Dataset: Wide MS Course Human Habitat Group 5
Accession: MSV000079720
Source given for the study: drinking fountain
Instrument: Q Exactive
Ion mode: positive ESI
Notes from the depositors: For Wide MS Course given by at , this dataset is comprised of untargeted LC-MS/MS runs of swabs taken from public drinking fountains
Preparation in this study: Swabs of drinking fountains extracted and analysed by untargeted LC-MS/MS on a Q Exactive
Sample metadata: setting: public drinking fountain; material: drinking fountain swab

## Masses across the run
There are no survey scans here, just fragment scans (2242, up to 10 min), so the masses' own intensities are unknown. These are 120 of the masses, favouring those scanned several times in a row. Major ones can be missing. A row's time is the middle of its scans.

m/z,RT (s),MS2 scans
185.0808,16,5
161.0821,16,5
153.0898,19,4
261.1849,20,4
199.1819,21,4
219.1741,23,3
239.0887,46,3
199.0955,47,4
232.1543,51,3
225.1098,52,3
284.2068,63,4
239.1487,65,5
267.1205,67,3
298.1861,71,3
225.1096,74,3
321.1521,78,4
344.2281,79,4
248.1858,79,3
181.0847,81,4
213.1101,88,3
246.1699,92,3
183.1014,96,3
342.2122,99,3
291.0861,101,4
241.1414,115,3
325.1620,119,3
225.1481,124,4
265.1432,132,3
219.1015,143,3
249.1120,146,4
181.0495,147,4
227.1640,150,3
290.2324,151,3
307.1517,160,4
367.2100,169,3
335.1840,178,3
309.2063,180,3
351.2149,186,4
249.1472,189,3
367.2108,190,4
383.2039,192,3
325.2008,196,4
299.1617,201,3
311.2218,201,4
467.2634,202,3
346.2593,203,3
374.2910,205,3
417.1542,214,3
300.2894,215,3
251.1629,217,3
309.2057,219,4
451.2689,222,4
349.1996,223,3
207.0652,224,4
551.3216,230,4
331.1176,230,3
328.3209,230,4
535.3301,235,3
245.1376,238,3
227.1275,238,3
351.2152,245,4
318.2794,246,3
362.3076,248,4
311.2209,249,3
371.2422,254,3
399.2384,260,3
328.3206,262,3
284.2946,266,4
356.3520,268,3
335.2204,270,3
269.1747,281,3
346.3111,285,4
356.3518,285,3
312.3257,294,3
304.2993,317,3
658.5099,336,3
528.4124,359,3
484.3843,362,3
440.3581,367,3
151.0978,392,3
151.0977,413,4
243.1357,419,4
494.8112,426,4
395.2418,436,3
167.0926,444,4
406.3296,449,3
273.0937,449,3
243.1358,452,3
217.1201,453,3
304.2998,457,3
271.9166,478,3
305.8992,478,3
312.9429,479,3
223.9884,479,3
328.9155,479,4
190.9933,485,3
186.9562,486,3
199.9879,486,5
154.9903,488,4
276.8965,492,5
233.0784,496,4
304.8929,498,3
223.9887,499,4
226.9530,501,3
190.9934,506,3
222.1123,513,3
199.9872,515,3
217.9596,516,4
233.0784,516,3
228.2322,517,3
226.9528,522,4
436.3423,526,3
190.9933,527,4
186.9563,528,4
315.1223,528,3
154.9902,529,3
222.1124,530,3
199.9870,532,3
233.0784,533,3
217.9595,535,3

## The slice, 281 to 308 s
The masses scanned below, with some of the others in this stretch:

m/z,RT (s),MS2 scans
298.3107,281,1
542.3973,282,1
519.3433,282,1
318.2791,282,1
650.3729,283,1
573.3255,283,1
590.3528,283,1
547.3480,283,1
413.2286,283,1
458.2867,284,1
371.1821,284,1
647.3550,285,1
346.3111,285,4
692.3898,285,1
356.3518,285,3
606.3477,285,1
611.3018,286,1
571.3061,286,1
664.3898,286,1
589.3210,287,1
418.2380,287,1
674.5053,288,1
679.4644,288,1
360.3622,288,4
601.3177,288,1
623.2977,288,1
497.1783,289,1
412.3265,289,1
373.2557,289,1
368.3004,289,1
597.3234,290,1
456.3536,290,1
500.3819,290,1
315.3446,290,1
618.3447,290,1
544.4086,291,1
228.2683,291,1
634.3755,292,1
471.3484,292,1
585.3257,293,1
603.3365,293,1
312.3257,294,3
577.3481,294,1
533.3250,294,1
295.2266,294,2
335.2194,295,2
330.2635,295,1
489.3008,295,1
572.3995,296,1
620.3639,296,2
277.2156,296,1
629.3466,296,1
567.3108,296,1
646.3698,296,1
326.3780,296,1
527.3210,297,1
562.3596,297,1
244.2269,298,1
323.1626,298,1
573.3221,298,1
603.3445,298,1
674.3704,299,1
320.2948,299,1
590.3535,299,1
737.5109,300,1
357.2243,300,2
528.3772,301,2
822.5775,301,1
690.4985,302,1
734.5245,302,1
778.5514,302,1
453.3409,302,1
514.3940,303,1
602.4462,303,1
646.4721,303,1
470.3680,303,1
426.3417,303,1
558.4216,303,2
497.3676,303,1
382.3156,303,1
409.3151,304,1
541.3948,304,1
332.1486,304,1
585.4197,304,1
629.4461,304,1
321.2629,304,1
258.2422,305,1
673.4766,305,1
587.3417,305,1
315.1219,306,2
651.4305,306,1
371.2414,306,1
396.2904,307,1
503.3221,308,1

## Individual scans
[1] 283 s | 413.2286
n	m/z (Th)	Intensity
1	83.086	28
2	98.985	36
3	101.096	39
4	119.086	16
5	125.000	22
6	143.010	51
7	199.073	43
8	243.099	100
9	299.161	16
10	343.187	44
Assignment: Likely formula C18H37O8P ([M+H]+, ion C18H38O8P+). (p = 0.86). Class: Organic phosphoric acids and derivatives.
Ranked candidates for C18H37O8P [M+H]+: bis(2-butoxyethyl) 2-(4-oxobutoxy)ethyl phosphate, CCCCOCCOP(=O)(OCCOCCCC)OCCOCCCC=O (0.07); CCCCOCCOP(=O)(OCCOCCCC)OCCOCCC(C)=O (in silico) (0.07); other (0.86)
Peaks: 83.086 = C6H11+; 98.985 = H4O4P+; 101.096 = C6H13O+; 119.086 = C9H11+; 125.000 = C2H6O4P+; 143.010 = C2H8O5P+; 199.073 = C6H16O5P+; 243.099 = C8H20O6P+; 299.161 = C12H28O6P+; 343.187 = C14H32O7P+ (loss of C4H6O)

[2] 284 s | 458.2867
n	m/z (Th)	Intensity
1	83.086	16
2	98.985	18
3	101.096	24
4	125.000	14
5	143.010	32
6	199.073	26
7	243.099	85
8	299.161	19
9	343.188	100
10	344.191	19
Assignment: Candidate ion formulas, none certain: C20H45NO8P+ 0.13. Fragments with one fitting formula: 101.096 C6H13O+, 83.086 C6H11+.

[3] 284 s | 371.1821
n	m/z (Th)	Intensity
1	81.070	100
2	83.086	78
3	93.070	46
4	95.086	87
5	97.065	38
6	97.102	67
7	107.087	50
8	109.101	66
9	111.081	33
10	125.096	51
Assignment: Tentative composition C20H28NaO5+. (p = 0.59).
Peaks: 81.070 = C6H9+; 83.086 = C6H11+; 93.070 = C7H9+; 95.086 = C7H11+; 97.065 = C6H9O+; 97.102 = C7H13+; 109.101 = C8H13+; 111.081 = C7H11O+; 125.096 = C8H13O+

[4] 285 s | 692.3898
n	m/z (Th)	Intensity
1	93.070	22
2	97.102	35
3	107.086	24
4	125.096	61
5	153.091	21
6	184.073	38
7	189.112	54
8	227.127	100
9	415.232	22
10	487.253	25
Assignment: Fragments with one fitting formula: 125.096 C8H13O+, 107.086 C8H11+, 97.102 C7H13+, 93.070 C7H9+.

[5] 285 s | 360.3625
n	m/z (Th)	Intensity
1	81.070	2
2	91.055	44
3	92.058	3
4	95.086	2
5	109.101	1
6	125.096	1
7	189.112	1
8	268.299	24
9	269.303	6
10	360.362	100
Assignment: [M]+ of C25H46N: Cetalkonium, CCCCCCCCCCCCCCCC[N+](C)(C)Cc1ccccc1, or an isomer much like it. (p = 0.92). Class: Benzene and substituted derivatives.
Ranked candidates for C25H46N [M]+: Cetalkonium, CCCCCCCCCCCCCCCC[N+](C)(C)Cc1ccccc1 (0.46); other (0.54)
Peaks: 91.055 = C7H7+; 95.086 = C7H11+; 268.299 = C18H38N+ (loss of C7H8); 360.362 = C25H46N+ precursor

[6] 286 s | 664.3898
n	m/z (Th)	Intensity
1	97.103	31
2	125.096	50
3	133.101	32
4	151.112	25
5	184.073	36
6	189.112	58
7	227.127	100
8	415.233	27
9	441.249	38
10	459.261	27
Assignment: Fragments with one fitting formula: 151.112 C10H15O+, 133.101 C10H13+, 125.096 C8H13O+.

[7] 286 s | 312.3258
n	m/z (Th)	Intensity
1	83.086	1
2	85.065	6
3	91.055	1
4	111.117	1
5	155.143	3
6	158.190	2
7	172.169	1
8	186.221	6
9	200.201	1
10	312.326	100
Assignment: Tentative composition C20H42NO+. (p = 0.61).
Peaks: 83.086 = C6H11+; 85.065 = C5H9O+; 111.117 = C8H15+; 155.143 = C10H19O+; 158.190 = C10H24N+; 172.169 = C10H22NO+; 186.221 = C12H28N+; 200.201 = C12H26NO+; 312.326 = C20H42NO+ precursor

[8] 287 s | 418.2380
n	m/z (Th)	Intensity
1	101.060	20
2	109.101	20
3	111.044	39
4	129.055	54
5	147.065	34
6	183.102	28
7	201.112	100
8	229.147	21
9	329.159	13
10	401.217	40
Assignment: Fragments with one fitting formula: 129.055 C6H9O3+, 111.044 C6H7O2+, 109.101 C8H13+, 101.060 C5H9O2+.

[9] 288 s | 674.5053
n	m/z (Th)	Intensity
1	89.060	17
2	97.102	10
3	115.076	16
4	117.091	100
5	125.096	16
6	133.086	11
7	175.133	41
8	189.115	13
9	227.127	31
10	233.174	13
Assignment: Tentatively PPG (11), CC(O)COC(C)COC(C)COC(C)COC(C)COC(C)COC(C)COC(C)COC(C)COC(C)COC(C)CO (C33H68O12, [M+NH4]+). (p = 0.65). Class: Organooxygen compounds. A better scan would help confirm this.
Ranked candidates for C33H68O12 [M+NH4]+: PPG (11), CC(O)COC(C)COC(C)COC(C)COC(C)COC(C)COC(C)COC(C)COC(C)COC(C)COC(C)CO (0.65); other (0.35)
Peaks: 89.060 = C4H9O2+; 97.102 = C7H13+; 115.076 = C6H11O2+; 117.091 = C6H13O2+; 125.096 = C8H13O+; 133.086 = C6H13O3+; 175.133 = C9H19O3+; 189.115 = C12H15NO+•; 227.127 = C12H19O4+; 233.174 = C12H25O4+

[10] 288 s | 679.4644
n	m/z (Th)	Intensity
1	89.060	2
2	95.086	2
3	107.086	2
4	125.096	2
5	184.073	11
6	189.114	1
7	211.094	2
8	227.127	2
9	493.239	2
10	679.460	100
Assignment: Fragments with one fitting formula: 125.096 C8H13O+, 107.086 C8H11+, 95.086 C7H11+, 89.060 C4H9O2+. Often a marker: 89.060 (polyethylene glycol unit); isomers are possible.

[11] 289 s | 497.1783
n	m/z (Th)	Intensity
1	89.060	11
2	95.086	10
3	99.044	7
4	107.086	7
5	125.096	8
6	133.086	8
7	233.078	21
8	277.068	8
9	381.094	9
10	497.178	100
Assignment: Fragments with one fitting formula: 133.086 C6H13O3+, 125.096 C8H13O+, 107.086 C8H11+, 99.044 C5H7O2+, 95.086 C7H11+, 89.060 C4H9O2+. Often a marker: 133.086 (polyethylene glycol unit), 89.060 (polyethylene glycol unit); isomers are possible.

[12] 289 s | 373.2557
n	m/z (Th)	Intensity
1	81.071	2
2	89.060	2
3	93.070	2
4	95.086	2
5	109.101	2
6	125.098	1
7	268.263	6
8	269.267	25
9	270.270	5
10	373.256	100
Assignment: The ion is C18H38NaO6+. Another ion of the same compound would help confirm this.

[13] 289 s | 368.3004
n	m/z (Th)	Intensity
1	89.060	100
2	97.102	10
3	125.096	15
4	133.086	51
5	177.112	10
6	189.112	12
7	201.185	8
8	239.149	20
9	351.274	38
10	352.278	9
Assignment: [M+NH4]+ of C18H38O6; a weak lead is 3,6,9,12,15-Pentaoxatricosan-1-ol, CCCCCCCCOCCOCCOCCOCCOCCO or something close to it. (p = 0.50). Class: Organooxygen compounds.
Ranked candidates for C18H38O6 [M+NH4]+: 3,6,9,12,15-Pentaoxatricosan-1-ol, CCCCCCCCOCCOCCOCCOCCOCCO (0.36); other (0.64)
Peaks: 89.060 = C4H9O2+; 97.102 = C7H13+; 125.096 = C8H13O+; 133.086 = C6H13O3+; 177.112 = C8H17O4+; 189.112 = C9H17O4+; 201.185 = C12H25O2+; 239.149 = C10H23O6+; 351.274 = C18H39O6+ (loss of NH3)

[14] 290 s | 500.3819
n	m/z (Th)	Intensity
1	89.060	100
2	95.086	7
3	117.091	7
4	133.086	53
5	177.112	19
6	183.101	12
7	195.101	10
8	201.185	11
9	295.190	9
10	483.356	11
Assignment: Mass differences fit NH3 to 483.356. Fragments with one fitting formula: 133.086 C6H13O3+, 117.091 C6H13O2+, 95.086 C7H11+, 89.060 C4H9O2+. Often a marker: 133.086 (polyethylene glycol unit), 89.060 (polyethylene glycol unit); isomers are possible.

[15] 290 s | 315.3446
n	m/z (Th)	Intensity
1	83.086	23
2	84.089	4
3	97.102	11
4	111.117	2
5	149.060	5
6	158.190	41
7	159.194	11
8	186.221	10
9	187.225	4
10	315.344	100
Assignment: The ion is C20H44NO+. What was isolated is the M+1 isotope of that ion. (p = 0.92)

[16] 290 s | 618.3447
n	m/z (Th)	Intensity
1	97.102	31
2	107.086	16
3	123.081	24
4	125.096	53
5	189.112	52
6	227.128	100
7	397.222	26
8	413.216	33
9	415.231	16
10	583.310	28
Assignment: Mass differences fit H2O + NH3 to 583.310. Fragments with one fitting formula: 125.096 C8H13O+, 123.081 C8H11O+, 107.086 C8H11+, 97.102 C7H13+.

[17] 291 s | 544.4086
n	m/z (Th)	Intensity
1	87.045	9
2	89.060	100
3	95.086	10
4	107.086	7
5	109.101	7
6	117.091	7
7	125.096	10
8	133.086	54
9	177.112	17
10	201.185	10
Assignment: Fragments with one fitting formula: 133.086 C6H13O3+, 125.096 C8H13O+, 117.091 C6H13O2+, 109.101 C8H13+, 107.086 C8H11+, 95.086 C7H11+, 89.060 C4H9O2+, 87.045 C4H7O2+. Often a marker: 133.086 (polyethylene glycol unit), 89.060 (polyethylene glycol unit); isomers are possible.

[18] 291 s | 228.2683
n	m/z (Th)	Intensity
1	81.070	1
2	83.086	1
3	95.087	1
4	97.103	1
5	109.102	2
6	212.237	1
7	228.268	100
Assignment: Tentative composition C15H34N+.

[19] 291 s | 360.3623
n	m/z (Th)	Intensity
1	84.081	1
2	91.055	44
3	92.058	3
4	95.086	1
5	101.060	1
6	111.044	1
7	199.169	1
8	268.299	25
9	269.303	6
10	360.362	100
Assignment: [M]+ of C25H46N: Cetalkonium, CCCCCCCCCCCCCCCC[N+](C)(C)Cc1ccccc1, or an isomer much like it. (p = 0.94). Class: Benzene and substituted derivatives.
Ranked candidates for C25H46N [M]+: Cetalkonium, CCCCCCCCCCCCCCCC[N+](C)(C)Cc1ccccc1 (0.47); other (0.53)
Peaks: 91.055 = C7H7+; 268.299 = C18H38N+ (loss of C7H8); 360.362 = C25H46N+ precursor

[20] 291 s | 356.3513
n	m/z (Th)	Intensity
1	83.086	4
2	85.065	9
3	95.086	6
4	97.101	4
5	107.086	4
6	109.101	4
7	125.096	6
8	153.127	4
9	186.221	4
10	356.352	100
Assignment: Tentative composition C22H46NO2+. (p = 0.80).
Peaks: 83.086 = C6H11+; 85.065 = C5H9O+; 95.086 = C7H11+; 97.101 = C7H13+; 107.086 = C8H11+; 109.101 = C8H13+; 125.096 = C8H13O+; 153.127 = C10H17O+; 186.221 = C12H28N+; 356.352 = C22H46NO2+ precursor

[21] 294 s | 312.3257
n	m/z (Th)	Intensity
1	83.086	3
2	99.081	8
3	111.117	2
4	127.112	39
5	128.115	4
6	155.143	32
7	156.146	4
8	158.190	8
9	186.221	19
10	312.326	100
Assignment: The ion is C20H42NO+. (p = 0.99).
Peaks: 83.086 = C6H11+; 99.081 = C6H11O+; 111.117 = C8H15+; 127.112 = C8H15O+; 155.143 = C10H19O+; 158.190 = C10H24N+; 186.221 = C12H28N+; 312.326 = C20H42NO+ precursor

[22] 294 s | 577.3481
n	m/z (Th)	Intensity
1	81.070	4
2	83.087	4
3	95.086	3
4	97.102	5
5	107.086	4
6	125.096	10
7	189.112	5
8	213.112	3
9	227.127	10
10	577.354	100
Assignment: Candidate ion formulas, none certain: C31H49N2O8+ 0.37. Fragments with one fitting formula: 125.096 C8H13O+, 107.086 C8H11+, 97.102 C7H13+, 95.086 C7H11+, 81.070 C6H9+.

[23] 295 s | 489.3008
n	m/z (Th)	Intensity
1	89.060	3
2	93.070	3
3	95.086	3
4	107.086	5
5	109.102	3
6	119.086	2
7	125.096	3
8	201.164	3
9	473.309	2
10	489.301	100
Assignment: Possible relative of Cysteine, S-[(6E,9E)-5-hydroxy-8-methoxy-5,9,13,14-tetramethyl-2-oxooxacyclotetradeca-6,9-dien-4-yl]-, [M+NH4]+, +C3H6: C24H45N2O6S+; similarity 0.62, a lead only. Fragments with one fitting formula: 125.096 C8H13O+, 119.086 C9H11+, 109.102 C8H13+, 107.086 C8H11+, 95.086 C7H11+, 93.070 C7H9+, 89.060 C4H9O2+. Often a marker: 89.060 (polyethylene glycol unit); isomers are possible.

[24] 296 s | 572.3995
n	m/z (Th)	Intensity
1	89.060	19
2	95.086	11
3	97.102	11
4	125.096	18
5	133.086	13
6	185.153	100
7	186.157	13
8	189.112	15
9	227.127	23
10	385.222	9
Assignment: Likely CCCCCCCCC(=O)OCCOCCOCCOCCOCCOCCOCCOCCOCCO (C27H54O11, [M+NH4]+). (p = 0.72).
Ranked candidates for C27H54O11 [M+NH4]+: CCCCCCCCC(=O)OCCOCCOCCOCCOCCOCCOCCOCCOCCO (0.72); other (0.28)
Peaks: 89.060 = C4H9O2+ from *CCOCCO; 95.086 = C7H11+; 97.102 = C7H13+; 125.096 = C8H13O+; 133.086 = C6H13O3+ from *CCOCCOCCO; 185.153 = C11H21O2+ from *CCOC(=O)CCCCCCCC; 189.112 = C9H17O4+; 227.127 = C12H19O4+

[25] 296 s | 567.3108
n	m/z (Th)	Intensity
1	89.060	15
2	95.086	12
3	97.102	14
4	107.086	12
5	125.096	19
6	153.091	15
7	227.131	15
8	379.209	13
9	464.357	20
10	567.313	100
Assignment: Tentative composition C28H48NaO10+. Another ion of the same compound would help confirm this. (p = 0.70).
Peaks: 89.060 = C4H9O2+; 95.086 = C7H11+; 97.102 = C7H13+; 107.086 = C8H11+; 125.096 = C8H13O+; 153.091 = C9H13O2+; 379.209 = C19H32NaO6+; 567.313 = C28H48NaO10+ precursor

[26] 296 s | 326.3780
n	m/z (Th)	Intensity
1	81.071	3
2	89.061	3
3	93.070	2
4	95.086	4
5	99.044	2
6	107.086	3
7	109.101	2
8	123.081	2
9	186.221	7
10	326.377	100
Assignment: The ion is C22H48N+.

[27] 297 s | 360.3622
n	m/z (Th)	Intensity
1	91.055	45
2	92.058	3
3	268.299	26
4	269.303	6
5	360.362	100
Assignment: [M]+ of C25H46N: Cetalkonium, CCCCCCCCCCCCCCCC[N+](C)(C)Cc1ccccc1, or an isomer much like it. (p = 0.95). Class: Benzene and substituted derivatives.
Ranked candidates for C25H46N [M]+: Cetalkonium, CCCCCCCCCCCCCCCC[N+](C)(C)Cc1ccccc1 (0.48); other (0.52)
Peaks: 91.055 = C7H7+; 268.299 = C18H38N+ (loss of C7H8); 360.362 = C25H46N+ precursor

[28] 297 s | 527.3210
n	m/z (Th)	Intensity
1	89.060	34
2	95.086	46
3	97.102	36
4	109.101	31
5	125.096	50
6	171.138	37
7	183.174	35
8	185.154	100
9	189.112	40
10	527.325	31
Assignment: Candidate ion formulas, none certain: C28H47O9+ 0.77. Assuming C28H47O9+: assigned ions: 189.112 C9H17O4+, 185.154 C11H21O2+, 183.174 C12H23O+, 171.138 C10H19O2+, 125.096 C8H13O+, 109.101 C8H13+, 97.102 C7H13+, 95.086 C7H11+, 89.060 C4H9O2+.

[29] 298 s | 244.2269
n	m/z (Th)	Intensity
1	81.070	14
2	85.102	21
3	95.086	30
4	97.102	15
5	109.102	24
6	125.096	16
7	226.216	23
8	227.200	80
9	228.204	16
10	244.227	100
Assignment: [M+H]+ of C14H29NO2; a weak lead is N-lauroylethanolamine, CCCCCCCCCCCC(=O)NCCO or something close to it. (p = 0.50). Class: Organonitrogen compounds.
Peaks: 81.070 = C6H9+; 85.102 = C6H13+; 95.086 = C7H11+; 97.102 = C7H13+; 109.102 = C8H13+; 125.096 = C8H13O+; 226.216 = C14H28NO+ (loss of H2O); 227.200 = C14H27O2+ (loss of NH3); 244.227 = C14H30NO2+ precursor

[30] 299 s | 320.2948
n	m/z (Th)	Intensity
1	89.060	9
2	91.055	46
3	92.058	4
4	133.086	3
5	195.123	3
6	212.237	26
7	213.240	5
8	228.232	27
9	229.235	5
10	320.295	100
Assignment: The ion is C21H38NO+. (p = 0.96). Class: Benzene and substituted derivatives.
Peaks: 91.055 = C7H7+; 212.237 = C14H30N+; 228.232 = C14H30NO+ (loss of C7H8); 320.295 = C21H38NO+ precursor

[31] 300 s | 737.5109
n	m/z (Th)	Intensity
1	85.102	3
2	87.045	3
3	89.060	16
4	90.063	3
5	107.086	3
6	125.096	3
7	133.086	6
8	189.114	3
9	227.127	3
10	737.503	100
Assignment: Fragments with one fitting formula: 133.086 C6H13O3+, 125.096 C8H13O+, 107.086 C8H11+, 89.060 C4H9O2+, 87.045 C4H7O2+, 85.102 C6H13+. Often a marker: 133.086 (polyethylene glycol unit), 89.060 (polyethylene glycol unit); isomers are possible.

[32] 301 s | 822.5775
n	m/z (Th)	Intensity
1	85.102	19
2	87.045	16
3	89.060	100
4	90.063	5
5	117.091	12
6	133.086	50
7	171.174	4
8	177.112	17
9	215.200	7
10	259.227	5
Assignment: [M+NH4]+ of C39H80O16; a weak lead is CCCCCCCCCOCCOCCOCCOCCOCCOCCOCCOCCOCCOCCOCCOCCOCCOCCOCCO or something close to it. (p = 0.50). Class: Organooxygen compounds.
Ranked candidates for C39H80O16 [M+NH4]+: CCCCCCCCCOCCOCCOCCOCCOCCOCCOCCOCCOCCOCCOCCOCCOCCOCCOCCO (0.34); CCCCCCC(C)COCCOCCOCCOCCOCCOCCOCCOCCOCCOCCOCCOCCOCCOCCOCCO (in silico) (0.03); other (0.63)
Peaks: 85.102 = C6H13+; 87.045 = C4H7O2+; 89.060 = C4H9O2+; 117.091 = C6H13O2+; 133.086 = C6H13O3+; 171.174 = C11H23O+; 177.112 = C8H17O4+; 215.200 = C13H27O2+; 259.227 = C15H31O3+

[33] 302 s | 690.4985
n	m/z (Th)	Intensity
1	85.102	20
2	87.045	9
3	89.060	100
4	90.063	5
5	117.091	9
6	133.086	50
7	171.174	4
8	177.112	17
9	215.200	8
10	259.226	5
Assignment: Tentatively CCCCCCCCCOCCOCCOCCOCCOCCOCCOCCOCCOCCOCCOCCOCCO (C33H68O13, [M+NH4]+). (p = 0.52). Class: Organooxygen compounds.
Ranked candidates for C33H68O13 [M+NH4]+: CCCCCCCCCOCCOCCOCCOCCOCCOCCOCCOCCOCCOCCOCCOCCO (0.52); other (0.48)
Peaks: 85.102 = C6H13+; 87.045 = C4H7O2+; 89.060 = C4H9O2+; 117.091 = C6H13O2+; 133.086 = C6H13O3+; 171.174 = C11H23O+; 177.112 = C8H17O4+; 215.200 = C13H27O2+; 259.226 = C15H31O3+

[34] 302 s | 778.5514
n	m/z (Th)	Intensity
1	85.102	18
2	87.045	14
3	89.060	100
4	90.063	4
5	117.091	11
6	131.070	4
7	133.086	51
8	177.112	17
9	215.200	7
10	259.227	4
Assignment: [M+NH4]+ of C37H76O15; a weak lead is CCCCCCCCCOCCOCCOCCOCCOCCOCCOCCOCCOCCOCCOCCOCCOCCOCCO or something close to it. (p = 0.51).
Ranked candidates for C37H76O15 [M+NH4]+: CCCCCCCCCOCCOCCOCCOCCOCCOCCOCCOCCOCCOCCOCCOCCOCCOCCO (0.38); other (0.62)
Peaks: 85.102 = C6H13+; 87.045 = C4H7O2+; 89.060 = C4H9O2+; 117.091 = C6H13O2+; 131.070 = C6H11O3+; 133.086 = C6H13O3+; 177.112 = C8H17O4+; 215.200 = C13H27O2+; 259.227 = C15H31O3+

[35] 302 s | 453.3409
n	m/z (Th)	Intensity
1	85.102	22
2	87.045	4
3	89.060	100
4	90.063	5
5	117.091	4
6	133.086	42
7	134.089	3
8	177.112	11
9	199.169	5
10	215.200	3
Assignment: Tentatively CCCCCCCCCOCCOCCOCCOCCOCCOCCOCCO (C23H48O8, [M+H]+). (p = 0.52). Class: Organooxygen compounds.
Ranked candidates for C23H48O8 [M+H]+: CCCCCCCCCOCCOCCOCCOCCOCCOCCOCCO (0.52); CC(C)CCCCCCOCCOCCOCCOCCOCCOCCOCCO (in silico) (0.03); other (0.45)
Peaks: 85.102 = C6H13+; 89.060 = C4H9O2+; 133.086 = C6H13O3+; 177.112 = C8H17O4+; 199.169 = C12H23O2+

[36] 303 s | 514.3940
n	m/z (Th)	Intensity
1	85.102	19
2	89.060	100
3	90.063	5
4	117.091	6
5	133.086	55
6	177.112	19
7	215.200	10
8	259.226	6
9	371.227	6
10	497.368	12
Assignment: Tentatively CCCCCCCCCOCCOCCOCCOCCOCCOCCOCCOCCO (C25H52O9, [M+NH4]+). (p = 0.65). Class: Organooxygen compounds.
Ranked candidates for C25H52O9 [M+NH4]+: CCCCCCCCCOCCOCCOCCOCCOCCOCCOCCOCCO (0.65); other (0.35)
Peaks: 85.102 = C6H13+; 89.060 = C4H9O2+; 117.091 = C6H13O2+; 133.086 = C6H13O3+; 177.112 = C8H17O4+; 215.200 = C13H27O2+; 259.226 = C15H31O3+; 371.227 = C16H35O9+; 497.368 = C25H53O9+ (loss of NH3)

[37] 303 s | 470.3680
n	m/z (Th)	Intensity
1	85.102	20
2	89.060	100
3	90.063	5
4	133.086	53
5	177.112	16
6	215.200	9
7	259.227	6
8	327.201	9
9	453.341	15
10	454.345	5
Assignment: Elutes with scan 35, and together they fit one molecule, C23H48O8, as [M+H]+ there and [M+NH4]+ here. Tentatively CCCCCCCCCOCCOCCOCCOCCOCCOCCOCCO (C23H48O8, [M+NH4]+). (p = 0.62). Class: Organooxygen compounds.
Ranked candidates for C23H48O8 [M+NH4]+: CCCCCCCCCOCCOCCOCCOCCOCCOCCOCCO (0.62); other (0.38)
Peaks: 85.102 = C6H13+; 89.060 = C4H9O2+; 133.086 = C6H13O3+; 177.112 = C8H17O4+; 215.200 = C13H27O2+; 327.201 = C14H31O8+; 453.341 = C23H49O8+ (loss of NH3)

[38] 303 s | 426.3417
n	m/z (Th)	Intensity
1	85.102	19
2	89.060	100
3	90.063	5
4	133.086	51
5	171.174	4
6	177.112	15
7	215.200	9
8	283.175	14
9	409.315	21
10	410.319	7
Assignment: Tentatively CCCCCCCCCOCCOCCOCCOCCOCCOCCO (C21H44O7, [M+NH4]+). (p = 0.66). Class: Organooxygen compounds.
Ranked candidates for C21H44O7 [M+NH4]+: CCCCCCCCCOCCOCCOCCOCCOCCOCCO (0.66); other (0.34)
Peaks: 85.102 = C6H13+; 89.060 = C4H9O2+; 133.086 = C6H13O3+; 177.112 = C8H17O4+; 215.200 = C13H27O2+; 283.175 = C12H27O7+; 409.315 = C21H45O7+ (loss of NH3)

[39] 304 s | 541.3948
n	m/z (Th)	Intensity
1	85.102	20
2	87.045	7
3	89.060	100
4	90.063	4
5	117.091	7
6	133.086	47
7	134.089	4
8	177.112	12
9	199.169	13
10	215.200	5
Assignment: Tentative composition C27H57O10+. Another ion of the same compound would help confirm this. (p = 0.87).
Peaks: 85.102 = C6H13+; 87.045 = C4H7O2+; 89.060 = C4H9O2+; 117.091 = C6H13O2+; 133.086 = C6H13O3+; 177.112 = C8H17O4+; 199.169 = C12H23O2+; 215.200 = C13H27O2+

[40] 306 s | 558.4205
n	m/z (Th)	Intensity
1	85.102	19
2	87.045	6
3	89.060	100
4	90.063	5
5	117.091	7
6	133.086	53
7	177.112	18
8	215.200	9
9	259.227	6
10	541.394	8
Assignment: Tentatively CCCCCCCCCOCCOCCOCCOCCOCCOCCOCCOCCOCCO (C27H56O10, [M+NH4]+). (p = 0.70). Class: Organooxygen compounds.
Ranked candidates for C27H56O10 [M+NH4]+: CCCCCCCCCOCCOCCOCCOCCOCCOCCOCCOCCOCCO (0.70); other (0.30)
Peaks: 85.102 = C6H13+; 87.045 = C4H7O2+; 89.060 = C4H9O2+; 117.091 = C6H13O2+; 133.086 = C6H13O3+; 177.112 = C8H17O4+; 215.200 = C13H27O2+; 259.227 = C15H31O3+; 541.394 = C27H57O10+ (loss of NH3)

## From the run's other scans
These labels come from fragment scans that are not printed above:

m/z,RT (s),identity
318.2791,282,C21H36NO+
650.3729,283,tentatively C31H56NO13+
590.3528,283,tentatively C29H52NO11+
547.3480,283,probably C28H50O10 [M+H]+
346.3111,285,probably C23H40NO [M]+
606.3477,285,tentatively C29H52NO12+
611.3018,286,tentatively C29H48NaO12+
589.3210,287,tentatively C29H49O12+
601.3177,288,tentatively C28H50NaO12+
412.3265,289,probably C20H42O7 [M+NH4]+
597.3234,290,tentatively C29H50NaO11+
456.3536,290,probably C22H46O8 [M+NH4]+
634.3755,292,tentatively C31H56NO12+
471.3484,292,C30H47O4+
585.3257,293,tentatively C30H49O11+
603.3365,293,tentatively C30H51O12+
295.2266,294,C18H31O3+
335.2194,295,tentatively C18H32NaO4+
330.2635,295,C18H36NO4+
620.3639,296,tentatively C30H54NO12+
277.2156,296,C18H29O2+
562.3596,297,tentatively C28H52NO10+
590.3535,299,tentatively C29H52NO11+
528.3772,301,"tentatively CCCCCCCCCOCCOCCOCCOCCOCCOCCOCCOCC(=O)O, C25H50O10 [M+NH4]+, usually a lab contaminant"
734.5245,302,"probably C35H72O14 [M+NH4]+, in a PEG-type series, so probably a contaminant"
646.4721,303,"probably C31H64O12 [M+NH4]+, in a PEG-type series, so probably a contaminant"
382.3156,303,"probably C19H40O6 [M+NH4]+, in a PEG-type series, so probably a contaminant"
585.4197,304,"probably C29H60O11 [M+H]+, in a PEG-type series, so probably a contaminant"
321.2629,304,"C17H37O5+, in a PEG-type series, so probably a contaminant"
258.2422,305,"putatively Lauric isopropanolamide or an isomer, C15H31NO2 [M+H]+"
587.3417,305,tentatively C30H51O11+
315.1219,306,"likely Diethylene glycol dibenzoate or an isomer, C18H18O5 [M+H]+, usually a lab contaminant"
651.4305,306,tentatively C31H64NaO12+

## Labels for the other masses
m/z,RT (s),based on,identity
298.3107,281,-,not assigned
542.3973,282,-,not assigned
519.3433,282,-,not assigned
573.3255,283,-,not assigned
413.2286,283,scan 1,probably C18H37O8P [M+H]+
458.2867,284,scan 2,not assigned
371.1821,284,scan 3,tentatively C20H28NaO5+
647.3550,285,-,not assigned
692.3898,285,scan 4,not assigned
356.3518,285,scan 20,tentatively C22H46NO2+
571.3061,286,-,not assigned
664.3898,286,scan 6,not assigned
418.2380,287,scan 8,not assigned
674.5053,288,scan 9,"tentatively PPG (11), C33H68O12 [M+NH4]+, usually a lab contaminant"
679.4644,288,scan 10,not assigned
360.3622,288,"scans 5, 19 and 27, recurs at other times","Cetalkonium or an isomer, C25H46N [M]+, usually a lab contaminant (perhaps background, or a peak's tail)"
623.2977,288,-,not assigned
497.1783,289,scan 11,not assigned
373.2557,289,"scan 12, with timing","probably [M+Na]+ of the molecule that gives 368.3004 (tentatively 3,6,9,12,15-Pentaoxatricosan-1-ol or an isomer), usually a lab contaminant"
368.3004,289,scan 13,"tentatively 3,6,9,12,15-Pentaoxatricosan-1-ol or an isomer, C18H38O6 [M+NH4]+, usually a lab contaminant"
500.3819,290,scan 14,not assigned
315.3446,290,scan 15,perhaps an isotope peak of C20H44NO+
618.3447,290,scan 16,not assigned
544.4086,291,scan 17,not assigned
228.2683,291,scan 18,tentatively C15H34N+
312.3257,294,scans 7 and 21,tentatively C20H42NO+
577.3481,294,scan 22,not assigned
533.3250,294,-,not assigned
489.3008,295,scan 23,not assigned
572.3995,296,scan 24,"likely CCCCCCCCC(=O)OCCOCCOCCOCCOCCOCCOCCOCCOCCO, C27H54O11 [M+NH4]+, usually a lab contaminant"
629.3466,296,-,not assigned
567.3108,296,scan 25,tentatively C28H48NaO10+
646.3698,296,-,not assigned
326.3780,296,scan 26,probably C22H48N+
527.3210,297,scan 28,not assigned
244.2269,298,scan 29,"tentatively N-lauroylethanolamine or an isomer, C14H29NO2 [M+H]+"
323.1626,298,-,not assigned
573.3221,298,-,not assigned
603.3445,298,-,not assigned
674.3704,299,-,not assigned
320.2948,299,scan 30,C21H38NO+
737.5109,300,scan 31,not assigned
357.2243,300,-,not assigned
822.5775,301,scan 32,"tentatively CCCCCCCCCOCCOCCOCCOCCOCCOCCOCCOCCOCCOCCOCCOCCOCCOCCOCCO or an isomer, C39H80O16 [M+NH4]+, usually a lab contaminant"
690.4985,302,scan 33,"tentatively CCCCCCCCCOCCOCCOCCOCCOCCOCCOCCOCCOCCOCCOCCOCCO, C33H68O13 [M+NH4]+, usually a lab contaminant"
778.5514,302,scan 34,"tentatively CCCCCCCCCOCCOCCOCCOCCOCCOCCOCCOCCOCCOCCOCCOCCOCCOCCO or an isomer, C37H76O15 [M+NH4]+, usually a lab contaminant"
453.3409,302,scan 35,"tentatively CCCCCCCCCOCCOCCOCCOCCOCCOCCOCCO, C23H48O8 [M+H]+, usually a lab contaminant"
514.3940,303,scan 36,"tentatively CCCCCCCCCOCCOCCOCCOCCOCCOCCOCCOCCO, C25H52O9 [M+NH4]+, usually a lab contaminant"
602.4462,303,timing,"probably [M+NH4]+ of the molecule that gives 585.4197 (C29H60O11), in a PEG-type series, so probably a contaminant"
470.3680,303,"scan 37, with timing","probably [M+NH4]+ of the molecule that gives 453.3409 (tentatively CCCCCCCCCOCCOCCOCCOCCOCCOCCOCCO), usually a lab contaminant"
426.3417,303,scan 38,"tentatively CCCCCCCCCOCCOCCOCCOCCOCCOCCO, C21H44O7 [M+NH4]+, usually a lab contaminant"
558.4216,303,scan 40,"tentatively CCCCCCCCCOCCOCCOCCOCCOCCOCCOCCOCCOCCO, C27H56O10 [M+NH4]+, usually a lab contaminant"
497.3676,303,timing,"probably [M+H]+ of the molecule that gives 514.3940 (tentatively CCCCCCCCCOCCOCCOCCOCCOCCOCCOCCOCCO), usually a lab contaminant"
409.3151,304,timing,"probably [M+H]+ of the molecule that gives 426.3417 (tentatively CCCCCCCCCOCCOCCOCCOCCOCCOCCO), usually a lab contaminant"
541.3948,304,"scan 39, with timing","probably [M+H]+ of the molecule that gives 558.4216 (tentatively CCCCCCCCCOCCOCCOCCOCCOCCOCCOCCOCCOCCO), usually a lab contaminant"
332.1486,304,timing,"probably [M+NH4]+ of the molecule that gives 315.1219 (likely Diethylene glycol dibenzoate or an isomer), usually a lab contaminant"
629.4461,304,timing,"probably [M+H]+ of the molecule that gives 646.4721 (C31H64O12), in a PEG-type series, so probably a contaminant"
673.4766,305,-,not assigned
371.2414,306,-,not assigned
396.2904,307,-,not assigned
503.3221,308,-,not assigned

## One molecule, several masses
- At 289 s, 2 masses probably come from one molecule, tentatively 3,6,9,12,15-Pentaoxatricosan-1-ol or an isomer (C18H38O6), usually a lab contaminant: 368.3004 [M+NH4]+ and 373.2557 [M+Na]+.
- At 302 s, 2 masses probably come from one molecule, tentatively CCCCCCCCCOCCOCCOCCOCCOCCOCCOCCO (C23H48O8), usually a lab contaminant: 453.3409 [M+H]+ and 470.3680 [M+NH4]+.
- At 303 s, 2 masses probably come from one molecule, tentatively CCCCCCCCCOCCOCCOCCOCCOCCOCCOCCOCCO (C25H52O9), usually a lab contaminant: 514.3940 [M+NH4]+ and 497.3676 [M+H]+.
- At 303 s, 2 masses probably come from one molecule, C31H64O12, in a PEG-type series, so probably a contaminant: 646.4721 [M+NH4]+ and 629.4461 [M+H]+.
- At 303 s, 2 masses probably come from one molecule, tentatively CCCCCCCCCOCCOCCOCCOCCOCCOCCO (C21H44O7), usually a lab contaminant: 426.3417 [M+NH4]+ and 409.3151 [M+H]+.
- At 303 s, 2 masses probably come from one molecule, tentatively CCCCCCCCCOCCOCCOCCOCCOCCOCCOCCOCCOCCO (C27H56O10), usually a lab contaminant: 558.4216 [M+NH4]+ and 541.3948 [M+H]+.
- At 304 s, 2 masses probably come from one molecule, C29H60O11, in a PEG-type series, so probably a contaminant: 585.4197 [M+H]+ and 602.4462 [M+NH4]+.
- At 306 s, 2 masses probably come from one molecule, likely Diethylene glycol dibenzoate or an isomer (C18H18O5), usually a lab contaminant: 315.1219 [M+H]+ and 332.1486 [M+NH4]+.